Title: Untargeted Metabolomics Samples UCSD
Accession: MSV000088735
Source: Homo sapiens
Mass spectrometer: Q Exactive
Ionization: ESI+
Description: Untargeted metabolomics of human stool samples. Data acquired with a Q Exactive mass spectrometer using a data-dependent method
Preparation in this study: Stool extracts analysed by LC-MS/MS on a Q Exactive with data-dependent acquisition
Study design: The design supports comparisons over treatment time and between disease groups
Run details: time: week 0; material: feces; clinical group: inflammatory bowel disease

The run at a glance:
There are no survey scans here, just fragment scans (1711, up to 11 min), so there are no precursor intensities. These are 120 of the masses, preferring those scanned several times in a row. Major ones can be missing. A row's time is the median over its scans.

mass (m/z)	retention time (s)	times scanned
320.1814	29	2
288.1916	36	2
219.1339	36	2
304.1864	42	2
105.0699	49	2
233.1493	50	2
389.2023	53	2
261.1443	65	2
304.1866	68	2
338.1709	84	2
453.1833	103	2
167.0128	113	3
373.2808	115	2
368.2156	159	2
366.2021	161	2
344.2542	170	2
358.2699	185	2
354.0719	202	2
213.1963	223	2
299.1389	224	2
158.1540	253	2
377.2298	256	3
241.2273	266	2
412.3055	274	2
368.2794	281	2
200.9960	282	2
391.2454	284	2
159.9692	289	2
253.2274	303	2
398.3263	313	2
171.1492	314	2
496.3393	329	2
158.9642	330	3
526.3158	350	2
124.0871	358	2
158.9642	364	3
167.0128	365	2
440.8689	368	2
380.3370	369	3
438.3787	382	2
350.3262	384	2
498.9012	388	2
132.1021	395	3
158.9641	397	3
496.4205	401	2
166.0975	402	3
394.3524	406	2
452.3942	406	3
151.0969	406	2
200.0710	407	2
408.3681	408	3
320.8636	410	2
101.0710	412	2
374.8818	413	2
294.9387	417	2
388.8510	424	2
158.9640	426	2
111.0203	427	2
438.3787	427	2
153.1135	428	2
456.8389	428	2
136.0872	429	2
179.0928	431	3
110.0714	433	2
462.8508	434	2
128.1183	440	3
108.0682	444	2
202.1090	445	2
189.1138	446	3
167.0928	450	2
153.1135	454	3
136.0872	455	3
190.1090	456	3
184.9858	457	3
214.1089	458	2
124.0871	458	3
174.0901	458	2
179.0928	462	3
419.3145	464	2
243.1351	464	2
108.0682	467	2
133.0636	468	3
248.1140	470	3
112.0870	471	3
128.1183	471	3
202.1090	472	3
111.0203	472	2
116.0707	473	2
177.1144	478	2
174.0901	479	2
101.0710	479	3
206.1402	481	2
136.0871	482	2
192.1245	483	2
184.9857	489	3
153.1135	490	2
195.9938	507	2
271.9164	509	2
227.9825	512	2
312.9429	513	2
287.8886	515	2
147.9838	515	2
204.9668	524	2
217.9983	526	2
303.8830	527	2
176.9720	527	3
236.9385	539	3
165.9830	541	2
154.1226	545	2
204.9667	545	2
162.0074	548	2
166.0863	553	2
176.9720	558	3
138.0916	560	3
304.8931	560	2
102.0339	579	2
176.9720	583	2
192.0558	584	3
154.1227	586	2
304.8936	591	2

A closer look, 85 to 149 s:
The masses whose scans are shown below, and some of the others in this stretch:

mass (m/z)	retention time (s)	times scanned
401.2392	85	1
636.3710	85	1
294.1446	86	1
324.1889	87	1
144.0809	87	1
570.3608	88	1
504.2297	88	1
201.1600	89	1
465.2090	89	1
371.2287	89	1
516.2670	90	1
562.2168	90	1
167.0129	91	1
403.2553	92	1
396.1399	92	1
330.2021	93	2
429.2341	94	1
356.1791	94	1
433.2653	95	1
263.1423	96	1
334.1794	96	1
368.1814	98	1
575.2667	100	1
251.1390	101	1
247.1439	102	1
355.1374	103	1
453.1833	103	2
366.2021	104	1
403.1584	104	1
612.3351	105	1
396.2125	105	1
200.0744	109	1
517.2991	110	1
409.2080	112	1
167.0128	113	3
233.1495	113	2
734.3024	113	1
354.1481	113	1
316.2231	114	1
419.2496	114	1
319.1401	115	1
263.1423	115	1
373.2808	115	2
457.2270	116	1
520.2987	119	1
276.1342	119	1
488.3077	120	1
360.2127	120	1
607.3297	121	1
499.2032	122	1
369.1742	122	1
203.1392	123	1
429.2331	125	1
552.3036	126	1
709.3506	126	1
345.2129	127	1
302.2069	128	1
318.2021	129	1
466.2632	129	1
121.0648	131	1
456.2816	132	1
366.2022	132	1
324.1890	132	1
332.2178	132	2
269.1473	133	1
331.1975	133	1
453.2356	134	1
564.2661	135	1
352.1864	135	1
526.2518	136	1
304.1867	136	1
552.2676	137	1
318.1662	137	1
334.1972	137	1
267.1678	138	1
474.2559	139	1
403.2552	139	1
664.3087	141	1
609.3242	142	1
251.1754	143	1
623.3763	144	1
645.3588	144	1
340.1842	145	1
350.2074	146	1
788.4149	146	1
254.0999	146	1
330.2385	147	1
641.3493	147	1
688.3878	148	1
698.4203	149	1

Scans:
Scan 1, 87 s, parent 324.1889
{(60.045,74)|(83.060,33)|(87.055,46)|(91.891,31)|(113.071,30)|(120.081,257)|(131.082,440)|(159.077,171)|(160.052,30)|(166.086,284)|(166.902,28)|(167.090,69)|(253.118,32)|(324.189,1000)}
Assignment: C14H27N3NaO4+; most likely C14H27N3O4 as [M+Na]+. No structure assigned. This ion alone may not settle the call.
Assigned peaks:
324.189 C14H27N3NaO4+ (precursor)
166.086 C9H12NO2+
159.077 C6H11N2O3+
131.082 C5H11N2O2+
120.081 C8H10N+
113.071 C5H9N2O+
87.055 C3H7N2O+
83.060 C4H7N2+
60.045 C2H6NO+

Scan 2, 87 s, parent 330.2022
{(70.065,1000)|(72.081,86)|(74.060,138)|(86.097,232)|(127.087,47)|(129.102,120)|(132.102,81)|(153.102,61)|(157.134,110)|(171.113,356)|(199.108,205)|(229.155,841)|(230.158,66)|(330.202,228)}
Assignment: C15H28N3O5+; most likely C15H27N3O5 as [M+H]+. No structure assigned.
Assigned peaks:
330.202 C15H28N3O5+ (precursor)
229.155 C11H21N2O3+
199.108 C9H15N2O3+
171.113 C8H15N2O2+
157.134 C8H17N2O+
153.102 C8H13N2O+
132.102 C6H14NO2+
129.102 C6H13N2O+
127.087 C6H11N2O+
86.097 C5H12N+
74.060 C3H8NO+
72.081 C4H10N+
70.065 C4H8N+
Chance of each structure for C15H27N3O5 [M+H]+:
Thr-Pro-Ile, CCC(C)C(NC(=O)C1CCCN1C(=O)C(N)C(C)O)C(=O)O 0.27
Thr-Pro-Leu, CC(C)CC(NC(=O)C1CCCN1C(=O)C(N)C(C)O)C(=O)O 0.15
none of these 0.58

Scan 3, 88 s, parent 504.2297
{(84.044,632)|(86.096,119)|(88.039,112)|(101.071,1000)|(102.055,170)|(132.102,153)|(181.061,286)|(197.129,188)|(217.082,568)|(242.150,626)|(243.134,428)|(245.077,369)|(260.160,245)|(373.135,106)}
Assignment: C20H34N5O10+; most likely C20H33N5O10 as [M+H]+. No structure assigned.
Assigned peaks:
373.135 C14H21N4O8+
260.160 C11H22N3O4+
245.077 C9H13N2O6+
243.134 C11H19N2O4+
242.150 C11H20N3O3+
217.082 C8H13N2O5+
197.129 C10H17N2O2+
181.061 C8H9N2O3+
132.102 C6H14NO2+
102.055 C4H8NO2+
101.071 C4H9N2O+
88.039 C3H6NO2+
86.096 C5H12N+
84.044 C4H6NO+
Chance of each structure for C20H33N5O10 [M+H]+:
CC(C)CC(NC(=O)C(CCC(N)=O)NC(=O)C(CCC(=O)O)NC(=O)C(N)CC(=O)O)C(=O)O (in silico) 0.15
CCC(C)C(NC(=O)C(CCC(N)=O)NC(=O)C(CCC(=O)O)NC(=O)C(N)CC(=O)O)C(=O)O (in silico) 0.03
none of these 0.82

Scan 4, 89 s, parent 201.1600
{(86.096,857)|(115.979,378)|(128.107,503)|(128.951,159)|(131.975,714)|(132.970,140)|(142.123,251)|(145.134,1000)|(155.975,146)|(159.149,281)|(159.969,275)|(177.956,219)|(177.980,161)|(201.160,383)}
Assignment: C10H21N2O2+; most likely C10H20N2O2 as [M+H]+. No structure assigned. Class: Carboxylic acids and derivatives.
Assigned peaks:
201.160 C10H21N2O2+ (precursor)
159.149 C8H19N2O+
145.134 C7H17N2O+
142.123 C8H16NO+
128.107 C7H14NO+
86.096 C5H12N+
Chance of each structure for C10H20N2O2 [M+H]+:
CCC(=O)NCCCCCNC(C)=O (in silico) 0.15
none of these 0.85

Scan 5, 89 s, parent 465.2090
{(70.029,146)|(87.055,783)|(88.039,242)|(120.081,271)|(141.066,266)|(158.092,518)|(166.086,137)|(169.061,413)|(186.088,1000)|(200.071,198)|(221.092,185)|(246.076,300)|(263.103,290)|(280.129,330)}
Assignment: C20H29N6O7+; most likely C20H28N6O7 as [M+H]+. No structure assigned.
Assigned peaks:
280.129 C13H18N3O4+
263.103 C13H15N2O4+
246.076 C13H12NO4+
221.092 C11H13N2O3+
200.071 C12H10NO2+
186.088 C7H12N3O3+
169.061 C7H9N2O3+
166.086 C9H12NO2+
158.092 C6H12N3O2+
141.066 C6H9N2O2+
120.081 C8H10N+
88.039 C3H6NO2+
87.055 C3H7N2O+
70.029 C3H4NO+
Chance of each structure for C20H28N6O7 [M+H]+:
CC(NC(=O)C(N)CC(N)=O)C(=O)NC(CC(N)=O)C(=O)NC(Cc1ccccc1)C(=O)O (in silico) 0.19
none of these 0.81

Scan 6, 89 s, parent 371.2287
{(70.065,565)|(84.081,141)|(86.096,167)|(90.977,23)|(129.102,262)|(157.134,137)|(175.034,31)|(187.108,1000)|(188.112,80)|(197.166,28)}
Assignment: C17H31N4O5+; most likely C17H30N4O5 as [M+H]+. No structure assigned.
Assigned peaks:
187.108 C8H15N2O3+
157.134 C8H17N2O+
129.102 C6H13N2O+
86.096 C5H12N+
84.081 C5H10N+
70.065 C4H8N+

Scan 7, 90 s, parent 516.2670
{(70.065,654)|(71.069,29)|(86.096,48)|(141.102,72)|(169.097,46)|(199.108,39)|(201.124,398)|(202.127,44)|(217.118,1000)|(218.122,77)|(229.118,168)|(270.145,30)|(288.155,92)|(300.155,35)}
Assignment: Tentatively CC(C)CC(N)C(=O)NC(CC(=O)O)C(=O)NC(C)C(=O)N1CCCC1C(=O)NC(C(=O)O)C(C)O or a related isomer (C22H37N5O9, [M+H]+). Class: Polypeptides.
Assigned peaks:
288.155 C12H22N3O5+
229.118 C10H17N2O4+
217.118 C9H17N2O4+
201.124 C9H17N2O3+
169.097 C8H13N2O2+
141.102 C7H13N2O+
86.096 C5H12N+
70.065 C4H8N+

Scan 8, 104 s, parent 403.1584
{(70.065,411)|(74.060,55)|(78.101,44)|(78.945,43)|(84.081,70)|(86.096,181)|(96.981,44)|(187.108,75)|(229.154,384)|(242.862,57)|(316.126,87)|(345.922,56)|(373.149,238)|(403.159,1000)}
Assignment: Losses from the precursor: CH2O to 373.149. Fragments with one fitting formula: 86.096 C5H12N+, 84.081 C5H10N+, 74.060 C3H8NO+, 70.065 C4H8N+. Candidate ion formulas, none certain: C17H24N4NaO6+ 0.11. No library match.

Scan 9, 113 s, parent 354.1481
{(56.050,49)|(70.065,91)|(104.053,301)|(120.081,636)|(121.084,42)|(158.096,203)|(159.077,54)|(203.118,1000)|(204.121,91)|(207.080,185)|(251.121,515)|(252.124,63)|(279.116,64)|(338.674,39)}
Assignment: Likely Phe-Met-Gly, CSCCC(NC(=O)C(N)Cc1ccccc1)C(=O)NCC(=O)O or a close isomer (C16H23N3O4S, [M+H]+).
Assigned peaks:
279.116 C14H19N2O2S+
251.121 C13H19N2OS+
203.118 C12H15N2O+
159.077 C6H11N2O3+
158.096 C11H12N+
120.081 C8H10N+
104.053 C4H10NS+
70.065 C4H8N+
56.050 C3H6N+

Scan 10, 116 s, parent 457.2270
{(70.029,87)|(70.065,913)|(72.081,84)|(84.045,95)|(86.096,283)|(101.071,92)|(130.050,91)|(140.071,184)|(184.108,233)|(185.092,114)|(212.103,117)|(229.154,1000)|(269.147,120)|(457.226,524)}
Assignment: Fragments with one fitting formula: 140.071 C7H10NO2+, 130.050 C5H8NO3+, 101.071 C4H9N2O+, 86.096 C5H12N+, 84.045 C4H6NO+, 72.081 C4H10N+, 70.065 C4H8N+, 70.029 C3H4NO+. Candidate ion formulas, none certain: C24H33N4O3S+ 0.13. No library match.

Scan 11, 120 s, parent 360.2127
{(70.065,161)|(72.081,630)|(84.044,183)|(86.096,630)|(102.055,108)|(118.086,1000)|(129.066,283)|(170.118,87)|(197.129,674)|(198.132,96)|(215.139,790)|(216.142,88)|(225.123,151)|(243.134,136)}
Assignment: Tentatively Glu-Ile-Val, CCC(C)C(NC(=O)C(N)CCC(=O)O)C(=O)NC(C(=O)O)C(C)C or a related isomer (C16H29N3O6, [M+H]+).
Assigned peaks:
243.134 C11H19N2O4+
225.123 C11H17N2O3+
215.139 C10H19N2O3+
197.129 C10H17N2O2+
170.118 C9H16NO2+
129.066 C5H9N2O2+
118.086 C5H12NO2+
102.055 C4H8NO2+
86.096 C5H12N+
84.044 C4H6NO+
72.081 C4H10N+
70.065 C4H8N+
Chance of each structure for C16H29N3O6 [M+H]+:
Glu-Ile-Val, CCC(C)C(NC(=O)C(N)CCC(=O)O)C(=O)NC(C(=O)O)C(C)C 0.34
Glu-Leu-Val, CC(C)CC(NC(=O)C(N)CCC(=O)O)C(=O)NC(C(=O)O)C(C)C 0.09
none of these 0.57

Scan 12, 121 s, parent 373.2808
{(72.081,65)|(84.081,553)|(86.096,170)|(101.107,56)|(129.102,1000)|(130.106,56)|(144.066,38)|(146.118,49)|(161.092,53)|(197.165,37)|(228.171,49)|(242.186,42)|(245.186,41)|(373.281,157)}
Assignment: Tentatively Lys-Ile-Leu, CCC(C)C(NC(=O)C(N)CCCCN)C(=O)NC(CC(C)C)C(=O)O or a related isomer (C18H36N4O4, [M+H]+).
Assigned peaks:
373.281 C18H37N4O4+ (precursor)
245.186 C12H25N2O3+
242.186 C12H24N3O2+
228.171 C11H22N3O2+
161.092 C6H13N2O3+
146.118 C7H16NO2+
129.102 C6H13N2O+
101.107 C5H13N2+
86.096 C5H12N+
84.081 C5H10N+
72.081 C4H10N+

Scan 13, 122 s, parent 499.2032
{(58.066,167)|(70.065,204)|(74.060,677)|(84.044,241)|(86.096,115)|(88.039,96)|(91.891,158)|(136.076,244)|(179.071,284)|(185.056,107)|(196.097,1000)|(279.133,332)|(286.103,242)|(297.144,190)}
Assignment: Fragments with one fitting formula: 136.076 C8H10NO+, 88.039 C3H6NO2+, 86.096 C5H12N+, 84.044 C4H6NO+, 74.060 C3H8NO+, 70.065 C4H8N+, 58.066 C3H8N+. Candidate ion formulas, none certain: C21H31N4O10+ 0.14. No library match.

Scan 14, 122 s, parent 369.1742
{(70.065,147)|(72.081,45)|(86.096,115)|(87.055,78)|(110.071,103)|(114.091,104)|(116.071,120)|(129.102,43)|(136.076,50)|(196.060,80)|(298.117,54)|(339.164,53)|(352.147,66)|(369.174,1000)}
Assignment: Best ion formula, uncertain: C14H26N4NaO6+.
Assigned peaks:
369.174 C14H26N4NaO6+ (precursor)
352.147 C14H23N3NaO6+
339.164 C13H24N4NaO5+
196.060 C9H10NO4+
136.076 C8H10NO+
129.102 C6H13N2O+
116.071 C5H10NO2+
114.091 C6H12NO+
110.071 C5H8N3+
87.055 C3H7N2O+
86.096 C5H12N+
72.081 C4H10N+
70.065 C4H8N+

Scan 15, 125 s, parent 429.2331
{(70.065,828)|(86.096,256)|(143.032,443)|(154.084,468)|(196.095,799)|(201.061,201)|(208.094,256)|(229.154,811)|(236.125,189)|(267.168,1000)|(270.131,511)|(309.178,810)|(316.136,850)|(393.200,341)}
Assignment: C19H33N4O7+; most likely C19H32N4O7 as [M+H]+. No structure assigned. A better scan would help confirm this.
Assigned peaks:
229.154 C11H21N2O3+
86.096 C5H12N+
70.065 C4H8N+

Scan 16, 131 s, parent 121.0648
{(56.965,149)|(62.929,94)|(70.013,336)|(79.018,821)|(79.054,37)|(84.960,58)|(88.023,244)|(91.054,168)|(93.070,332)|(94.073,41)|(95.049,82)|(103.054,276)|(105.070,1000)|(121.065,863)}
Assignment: Ion formula C8H9O+; adduct and structure open.

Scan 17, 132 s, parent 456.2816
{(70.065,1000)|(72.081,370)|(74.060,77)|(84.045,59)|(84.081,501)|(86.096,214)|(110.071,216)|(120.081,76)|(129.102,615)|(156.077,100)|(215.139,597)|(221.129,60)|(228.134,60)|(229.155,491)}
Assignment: Best ion formula, uncertain: C21H38N5O6+.
Assigned peaks:
229.155 C11H21N2O3+
228.134 C10H18N3O3+
221.129 C12H17N2O2+
215.139 C10H19N2O3+
156.077 C6H10N3O2+
129.102 C6H13N2O+
120.081 C8H10N+
110.071 C5H8N3+
86.096 C5H12N+
84.081 C5H10N+
84.045 C4H6NO+
74.060 C3H8NO+
72.081 C4H10N+
70.065 C4H8N+

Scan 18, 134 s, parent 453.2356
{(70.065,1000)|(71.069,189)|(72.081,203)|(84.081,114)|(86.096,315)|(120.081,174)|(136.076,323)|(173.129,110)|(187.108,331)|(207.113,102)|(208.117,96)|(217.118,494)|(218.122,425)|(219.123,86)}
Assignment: Fragments with one fitting formula: 173.129 C8H17N2O2+, 136.076 C8H10NO+, 120.081 C8H10N+, 86.096 C5H12N+, 84.081 C5H10N+, 72.081 C4H10N+, 70.065 C4H8N+. No confident formula. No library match.

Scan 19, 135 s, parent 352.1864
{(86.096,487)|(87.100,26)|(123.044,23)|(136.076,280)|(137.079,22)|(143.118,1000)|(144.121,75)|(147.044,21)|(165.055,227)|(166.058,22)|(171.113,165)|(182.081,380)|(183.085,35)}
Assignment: C17H26N3O5+; most likely C17H25N3O5 as [M+H]+. No structure assigned.
Assigned peaks:
182.081 C9H12NO3+
171.113 C8H15N2O2+
165.055 C9H9O3+
143.118 C7H15N2O+
136.076 C8H10NO+
86.096 C5H12N+
Chance of each structure for C17H25N3O5 [M+H]+:
Gly-Leu-Tyr, CC(C)CC(NC(=O)CN)C(=O)NC(Cc1ccc(O)cc1)C(=O)O 0.20
Gly-Ile-Tyr, CCC(C)C(NC(=O)CN)C(=O)NC(Cc1ccc(O)cc1)C(=O)O 0.12
none of these 0.68

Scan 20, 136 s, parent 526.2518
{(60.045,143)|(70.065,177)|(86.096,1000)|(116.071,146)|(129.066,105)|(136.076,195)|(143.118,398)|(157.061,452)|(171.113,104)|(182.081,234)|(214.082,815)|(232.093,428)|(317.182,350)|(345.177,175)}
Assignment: Fragments with one fitting formula: 171.113 C8H15N2O2+, 157.061 C6H9N2O3+, 143.118 C7H15N2O+, 136.076 C8H10NO+, 129.066 C5H9N2O2+, 116.071 C5H10NO2+, 86.096 C5H12N+, 70.065 C4H8N+, 60.045 C2H6NO+. No confident formula. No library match.

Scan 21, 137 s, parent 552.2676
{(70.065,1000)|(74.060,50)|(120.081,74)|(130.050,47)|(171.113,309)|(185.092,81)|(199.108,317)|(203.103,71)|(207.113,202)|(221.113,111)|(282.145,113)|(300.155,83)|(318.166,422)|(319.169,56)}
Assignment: C25H38N5O9+; most likely C25H37N5O9 as [M+H]+. No structure assigned.
Assigned peaks:
318.166 C13H24N3O6+
300.155 C13H22N3O5+
282.145 C13H20N3O4+
221.113 C8H17N2O5+
207.113 C11H15N2O2+
203.103 C8H15N2O4+
199.108 C9H15N2O3+
185.092 C8H13N2O3+
171.113 C8H15N2O2+
130.050 C5H8NO3+
120.081 C8H10N+
74.060 C3H8NO+
70.065 C4H8N+
Chance of each structure for C25H37N5O9 [M+H]+:
CC(O)C(NC(=O)C(NC(=O)C1CCCN1C(=O)C(Cc1ccccc1)NC(=O)C(N)CO)C(C)O)C(=O)O (in silico) 0.20
none of these 0.80

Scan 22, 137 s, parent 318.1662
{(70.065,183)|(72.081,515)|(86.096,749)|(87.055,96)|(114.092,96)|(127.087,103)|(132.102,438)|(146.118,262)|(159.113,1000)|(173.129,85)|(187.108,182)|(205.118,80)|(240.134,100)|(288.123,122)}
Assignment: Fragments with one fitting formula: 173.129 C8H17N2O2+, 159.113 C7H15N2O2+, 146.118 C7H16NO2+, 132.102 C6H14NO2+, 127.087 C6H11N2O+, 114.092 C6H12NO+, 87.055 C3H7N2O+, 86.096 C5H12N+, 72.081 C4H10N+, 70.065 C4H8N+. Candidate ion formulas, none certain: C13H24N3O6+ 0.21. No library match.

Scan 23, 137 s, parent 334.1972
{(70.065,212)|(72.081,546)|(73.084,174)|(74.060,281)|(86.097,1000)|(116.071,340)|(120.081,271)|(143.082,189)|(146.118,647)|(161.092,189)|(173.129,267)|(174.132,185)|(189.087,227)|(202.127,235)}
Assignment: C14H28N3O6+; most likely C14H27N3O6 as [M+H]+. No structure assigned.
Assigned peaks:
189.087 C7H13N2O4+
173.129 C8H17N2O2+
161.092 C6H13N2O3+
146.118 C7H16NO2+
143.082 C6H11N2O2+
120.081 C8H10N+
116.071 C5H10NO2+
86.097 C5H12N+
74.060 C3H8NO+
72.081 C4H10N+
70.065 C4H8N+

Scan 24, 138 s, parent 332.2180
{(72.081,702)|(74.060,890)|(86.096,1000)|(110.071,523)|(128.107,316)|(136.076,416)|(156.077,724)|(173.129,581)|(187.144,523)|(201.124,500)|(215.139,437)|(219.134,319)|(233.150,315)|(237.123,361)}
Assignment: C15H30N3O5+; most likely C15H29N3O5 as [M+H]+. No structure assigned.
Assigned peaks:
237.123 C12H17N2O3+
233.150 C10H21N2O4+
219.134 C9H19N2O4+
215.139 C10H19N2O3+
201.124 C9H17N2O3+
187.144 C9H19N2O2+
173.129 C8H17N2O2+
156.077 C6H10N3O2+
136.076 C8H10NO+
128.107 C7H14NO+
110.071 C5H8N3+
86.096 C5H12N+
74.060 C3H8NO+
72.081 C4H10N+
Chance of each structure for C15H29N3O5 [M+H]+:
Leu-Thr-Val, CC(C)CC(N)C(=O)NC(C(=O)NC(C(=O)O)C(C)C)C(C)O 0.07
Val-Thr-Leu, CC(C)CC(NC(=O)C(NC(=O)C(N)C(C)C)C(C)O)C(=O)O 0.07
none of these 0.86

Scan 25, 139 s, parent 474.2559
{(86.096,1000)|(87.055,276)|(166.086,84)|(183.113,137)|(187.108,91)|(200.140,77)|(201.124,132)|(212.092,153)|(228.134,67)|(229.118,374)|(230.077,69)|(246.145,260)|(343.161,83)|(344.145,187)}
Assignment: C20H36N5O8+; most likely C20H35N5O8 as [M+H]+. No structure assigned.
Assigned peaks:
344.145 C14H22N3O7+
343.161 C14H23N4O6+
246.145 C10H20N3O4+
230.077 C8H12N3O5+
229.118 C10H17N2O4+
228.134 C10H18N3O3+
212.092 C10H14NO4+
201.124 C9H17N2O3+
200.140 C9H18N3O2+
187.108 C8H15N2O3+
183.113 C9H15N2O2+
166.086 C9H12NO2+
87.055 C3H7N2O+
86.096 C5H12N+

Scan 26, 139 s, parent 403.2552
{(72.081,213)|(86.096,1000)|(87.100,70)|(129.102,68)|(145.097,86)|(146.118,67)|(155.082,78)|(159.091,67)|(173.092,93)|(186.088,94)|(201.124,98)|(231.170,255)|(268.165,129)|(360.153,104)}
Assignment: C18H35N4O6+; most likely C18H34N4O6 as [M+H]+. No structure assigned.
Assigned peaks:
268.165 C13H22N3O3+
231.170 C11H23N2O3+
201.124 C9H17N2O3+
186.088 C7H12N3O3+
173.092 C7H13N2O3+
159.091 C10H11N2+
155.082 C7H11N2O2+
146.118 C7H16NO2+
145.097 C6H13N2O2+
129.102 C6H13N2O+
86.096 C5H12N+
72.081 C4H10N+

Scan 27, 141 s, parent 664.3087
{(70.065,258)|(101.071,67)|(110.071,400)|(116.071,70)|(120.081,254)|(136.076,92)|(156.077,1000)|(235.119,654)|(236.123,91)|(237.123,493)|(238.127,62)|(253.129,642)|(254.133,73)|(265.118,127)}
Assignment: C33H42N7O8+; most likely C33H41N7O8 as [M+H]+. No structure assigned.
Assigned peaks:
265.118 C13H17N2O4+
253.129 C11H17N4O3+
237.123 C12H17N2O3+
235.119 C11H15N4O2+
156.077 C6H10N3O2+
136.076 C8H10NO+
120.081 C8H10N+
116.071 C5H10NO2+
110.071 C5H8N3+
101.071 C4H9N2O+
70.065 C4H8N+
Chance of each structure for C33H41N7O8 [M+H]+:
CC(O)C(N)C(=O)NC(Cc1ccc(O)cc1)C(=O)NC(Cc1ccccc1)C(=O)N1CCCC1C(=O)NC(Cc1cnc[nH]1)C(=O)O (in silico) 0.21
none of these 0.79

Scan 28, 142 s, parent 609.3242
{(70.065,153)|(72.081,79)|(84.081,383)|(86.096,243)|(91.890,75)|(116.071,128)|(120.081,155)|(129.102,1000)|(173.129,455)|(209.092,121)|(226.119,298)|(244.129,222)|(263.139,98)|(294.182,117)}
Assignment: C28H45N6O9+; most likely C28H44N6O9 as [M+H]+. No structure assigned.
Assigned peaks:
294.182 C15H24N3O3+
263.139 C14H19N2O3+
244.129 C10H18N3O4+
226.119 C10H16N3O3+
209.092 C10H13N2O3+
173.129 C8H17N2O2+
129.102 C6H13N2O+
120.081 C8H10N+
116.071 C5H10NO2+
86.096 C5H12N+
84.081 C5H10N+
72.081 C4H10N+
70.065 C4H8N+

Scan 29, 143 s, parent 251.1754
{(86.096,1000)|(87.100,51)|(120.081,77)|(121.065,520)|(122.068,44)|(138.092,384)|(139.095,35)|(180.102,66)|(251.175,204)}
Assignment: C14H23N2O2+; most likely C14H22N2O2 as [M+H]+. No structure assigned. Class: Carboxylic acids and derivatives.
Assigned peaks:
251.175 C14H23N2O2+ (precursor)
180.102 C10H14NO2+
138.092 C8H12NO+
121.065 C8H9O+
120.081 C8H10N+
86.096 C5H12N+

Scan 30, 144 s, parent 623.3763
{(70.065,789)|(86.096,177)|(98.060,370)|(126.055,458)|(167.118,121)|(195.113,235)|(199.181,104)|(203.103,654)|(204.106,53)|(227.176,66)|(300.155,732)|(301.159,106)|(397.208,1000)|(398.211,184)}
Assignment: C30H51N6O8+; most likely C30H50N6O8 as [M+H]+. No structure assigned. Class: Polypeptides.
Assigned peaks:
397.208 C18H29N4O6+
300.155 C13H22N3O5+
227.176 C12H23N2O2+
203.103 C8H15N2O4+
199.181 C11H23N2O+
195.113 C10H15N2O2+
167.118 C9H15N2O+
126.055 C6H8NO2+
98.060 C5H8NO+
86.096 C5H12N+
70.065 C4H8N+

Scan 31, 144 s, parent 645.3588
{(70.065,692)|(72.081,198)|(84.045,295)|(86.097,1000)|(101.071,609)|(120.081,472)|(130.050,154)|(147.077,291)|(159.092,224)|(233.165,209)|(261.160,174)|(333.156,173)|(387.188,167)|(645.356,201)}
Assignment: Elutes with scan 30, and together they fit one molecule, C30H50N6O8, as [M+H]+ there and [M+Na]+ here. So this ion is probably C30H50N6NaO8+.
Assigned peaks:
645.356 C30H50N6NaO8+ (precursor)
387.188 C16H27N4O7+
333.156 C16H21N4O4+
261.160 C15H21N2O2+
233.165 C14H21N2O+
159.092 C10H11N2+
147.077 C5H11N2O3+
130.050 C5H8NO3+
120.081 C8H10N+
101.071 C4H9N2O+
86.097 C5H12N+
84.045 C4H6NO+
72.081 C4H10N+
70.065 C4H8N+

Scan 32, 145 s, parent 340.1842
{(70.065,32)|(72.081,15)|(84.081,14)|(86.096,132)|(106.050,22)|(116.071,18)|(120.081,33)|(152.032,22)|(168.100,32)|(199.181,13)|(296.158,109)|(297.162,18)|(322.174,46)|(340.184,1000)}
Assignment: C14H27N3NaO5+; most likely C14H27N3O5 as [M+Na]+. No structure assigned. This ion alone may not settle the call.
Assigned peaks:
340.184 C14H27N3NaO5+ (precursor)
322.174 C14H25N3NaO4+
296.158 C12H23N3NaO4+
199.181 C11H23N2O+
168.100 C7H15NNaO2+
152.032 C5H7NNaO3+
120.081 C8H10N+
116.071 C5H10NO2+
106.050 C3H8NO3+
86.096 C5H12N+
84.081 C5H10N+
72.081 C4H10N+
70.065 C4H8N+

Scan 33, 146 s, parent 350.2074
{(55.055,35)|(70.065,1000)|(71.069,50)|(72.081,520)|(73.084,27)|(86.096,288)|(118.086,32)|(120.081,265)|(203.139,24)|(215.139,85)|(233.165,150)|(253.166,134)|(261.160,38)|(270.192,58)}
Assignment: C18H28N3O4+; most likely C18H27N3O4 as [M+H]+. No structure assigned.
Assigned peaks:
233.165 C14H21N2O+
215.139 C10H19N2O3+
120.081 C8H10N+
86.096 C5H12N+
72.081 C4H10N+
70.065 C4H8N+

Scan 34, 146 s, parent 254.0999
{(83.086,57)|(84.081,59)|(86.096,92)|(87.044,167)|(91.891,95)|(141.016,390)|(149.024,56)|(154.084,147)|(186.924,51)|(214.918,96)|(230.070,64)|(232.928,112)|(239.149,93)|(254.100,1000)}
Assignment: Ion formula C10H17NNaO5+; adduct and structure open. This ion alone may not settle the call.
Assigned peaks:
254.100 C10H17NNaO5+ (precursor)
154.084 C6H13NNaO2+
149.024 C8H5O3+
141.016 C4H6NaO4+
87.044 C4H7O2+
86.096 C5H12N+
84.081 C5H10N+
83.086 C6H11+

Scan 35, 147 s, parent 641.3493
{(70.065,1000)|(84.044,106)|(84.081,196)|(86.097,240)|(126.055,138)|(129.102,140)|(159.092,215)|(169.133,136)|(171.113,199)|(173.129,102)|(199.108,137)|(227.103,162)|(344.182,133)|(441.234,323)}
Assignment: Fragments with one fitting formula: 173.129 C8H17N2O2+, 171.113 C8H15N2O2+, 169.133 C9H17N2O+, 159.092 C10H11N2+, 129.102 C6H13N2O+, 126.055 C6H8NO2+, 86.097 C5H12N+, 84.081 C5H10N+, 84.044 C4H6NO+, 70.065 C4H8N+. Candidate ion formulas, none certain: C28H53N2O14+ 0.21. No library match.

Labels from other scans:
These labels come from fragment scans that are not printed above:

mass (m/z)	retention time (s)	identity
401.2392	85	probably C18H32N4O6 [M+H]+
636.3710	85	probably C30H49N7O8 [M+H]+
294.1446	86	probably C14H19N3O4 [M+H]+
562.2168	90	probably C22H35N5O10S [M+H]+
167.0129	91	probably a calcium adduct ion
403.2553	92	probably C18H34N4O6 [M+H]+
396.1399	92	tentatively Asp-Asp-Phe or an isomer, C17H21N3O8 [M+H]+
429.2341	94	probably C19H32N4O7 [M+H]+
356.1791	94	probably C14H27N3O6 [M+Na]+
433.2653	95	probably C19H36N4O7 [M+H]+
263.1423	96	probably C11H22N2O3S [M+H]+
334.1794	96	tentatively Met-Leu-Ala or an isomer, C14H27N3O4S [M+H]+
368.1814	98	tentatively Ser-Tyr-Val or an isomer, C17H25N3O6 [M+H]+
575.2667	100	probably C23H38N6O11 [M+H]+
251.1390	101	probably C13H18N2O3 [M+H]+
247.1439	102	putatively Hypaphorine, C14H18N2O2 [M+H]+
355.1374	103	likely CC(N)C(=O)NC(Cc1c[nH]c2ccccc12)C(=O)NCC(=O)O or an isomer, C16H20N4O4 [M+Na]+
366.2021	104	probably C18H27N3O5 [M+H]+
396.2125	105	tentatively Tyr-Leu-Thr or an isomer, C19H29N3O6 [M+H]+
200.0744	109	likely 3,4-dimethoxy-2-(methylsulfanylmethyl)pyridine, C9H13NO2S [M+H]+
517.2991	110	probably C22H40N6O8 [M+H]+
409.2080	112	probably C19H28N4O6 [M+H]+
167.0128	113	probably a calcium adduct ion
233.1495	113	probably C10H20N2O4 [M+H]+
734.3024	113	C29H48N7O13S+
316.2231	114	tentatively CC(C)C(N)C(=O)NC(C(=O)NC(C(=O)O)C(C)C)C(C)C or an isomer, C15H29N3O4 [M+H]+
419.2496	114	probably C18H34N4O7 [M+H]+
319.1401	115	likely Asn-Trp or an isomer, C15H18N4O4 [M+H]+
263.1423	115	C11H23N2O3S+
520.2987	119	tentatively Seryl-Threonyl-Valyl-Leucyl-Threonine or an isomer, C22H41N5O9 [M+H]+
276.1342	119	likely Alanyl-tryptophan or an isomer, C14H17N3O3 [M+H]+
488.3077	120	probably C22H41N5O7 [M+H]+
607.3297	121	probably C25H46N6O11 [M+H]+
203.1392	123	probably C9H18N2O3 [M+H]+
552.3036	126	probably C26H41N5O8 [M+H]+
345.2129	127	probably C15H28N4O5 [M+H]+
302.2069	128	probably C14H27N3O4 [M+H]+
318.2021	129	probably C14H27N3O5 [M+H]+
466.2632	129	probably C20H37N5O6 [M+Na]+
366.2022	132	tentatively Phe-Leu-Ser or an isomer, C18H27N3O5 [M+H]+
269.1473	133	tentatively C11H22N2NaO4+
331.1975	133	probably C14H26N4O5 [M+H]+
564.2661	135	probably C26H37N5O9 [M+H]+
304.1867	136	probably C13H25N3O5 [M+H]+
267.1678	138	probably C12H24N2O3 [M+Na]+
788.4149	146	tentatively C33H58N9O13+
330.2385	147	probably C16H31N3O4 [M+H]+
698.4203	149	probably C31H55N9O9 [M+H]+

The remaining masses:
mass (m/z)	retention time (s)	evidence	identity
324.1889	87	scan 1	probably C14H27N3O4 [M+Na]+
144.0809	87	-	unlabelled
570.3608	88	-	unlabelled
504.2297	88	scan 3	probably C20H33N5O10 [M+H]+
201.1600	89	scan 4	probably C10H20N2O2 [M+H]+
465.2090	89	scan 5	probably C20H28N6O7 [M+H]+
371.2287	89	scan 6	probably C17H30N4O5 [M+H]+
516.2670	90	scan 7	tentatively CC(C)CC(N)C(=O)NC(CC(=O)O)C(=O)NC(C)C(=O)N1CCCC1C(=O)NC(C(=O)O)C(C)O or an isomer, C22H37N5O9 [M+H]+
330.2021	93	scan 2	probably C15H27N3O5 [M+H]+
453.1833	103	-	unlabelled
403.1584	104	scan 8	unlabelled
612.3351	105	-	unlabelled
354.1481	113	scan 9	likely Phe-Met-Gly or an isomer, C16H23N3O4S [M+H]+
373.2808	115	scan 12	tentatively Lys-Ile-Leu or an isomer, C18H36N4O4 [M+H]+
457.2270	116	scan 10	unlabelled
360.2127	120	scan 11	tentatively Glu-Ile-Val or an isomer, C16H29N3O6 [M+H]+
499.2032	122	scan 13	unlabelled
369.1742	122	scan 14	tentatively C14H26N4NaO6+
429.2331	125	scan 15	probably C19H32N4O7 [M+H]+
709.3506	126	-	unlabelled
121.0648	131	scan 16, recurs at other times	probably C8H9O+ (perhaps background, or a peak's tail)
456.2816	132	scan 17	tentatively C21H38N5O6+
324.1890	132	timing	probably [M+Na]+ of the molecule that gives 302.2069 (C14H27N3O4)
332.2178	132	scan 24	probably C15H29N3O5 [M+H]+
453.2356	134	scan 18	unlabelled
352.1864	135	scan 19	probably C17H25N3O5 [M+H]+
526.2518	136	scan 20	unlabelled
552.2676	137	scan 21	probably C25H37N5O9 [M+H]+
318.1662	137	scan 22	unlabelled
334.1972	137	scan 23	probably C14H27N3O6 [M+H]+
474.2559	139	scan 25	probably C20H35N5O8 [M+H]+
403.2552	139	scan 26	probably C18H34N4O6 [M+H]+
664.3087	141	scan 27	probably C33H41N7O8 [M+H]+
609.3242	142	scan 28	probably C28H44N6O9 [M+H]+
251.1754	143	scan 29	probably C14H22N2O2 [M+H]+
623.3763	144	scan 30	probably C30H50N6O8 [M+H]+
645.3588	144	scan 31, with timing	probably [M+Na]+ of the molecule that gives 623.3763 (C30H50N6O8)
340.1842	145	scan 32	probably C14H27N3O5 [M+Na]+
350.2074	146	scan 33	probably C18H27N3O4 [M+H]+
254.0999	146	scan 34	probably C10H17NNaO5+
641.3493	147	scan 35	unlabelled
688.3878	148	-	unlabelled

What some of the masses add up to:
- At 128 s, 2 masses probably come from one molecule, C14H27N3O4: 302.2069 [M+H]+ and 324.1890 [M+Na]+.
- At 144 s, 2 masses probably come from one molecule, C30H50N6O8: 623.3763 [M+H]+ and 645.3588 [M+Na]+.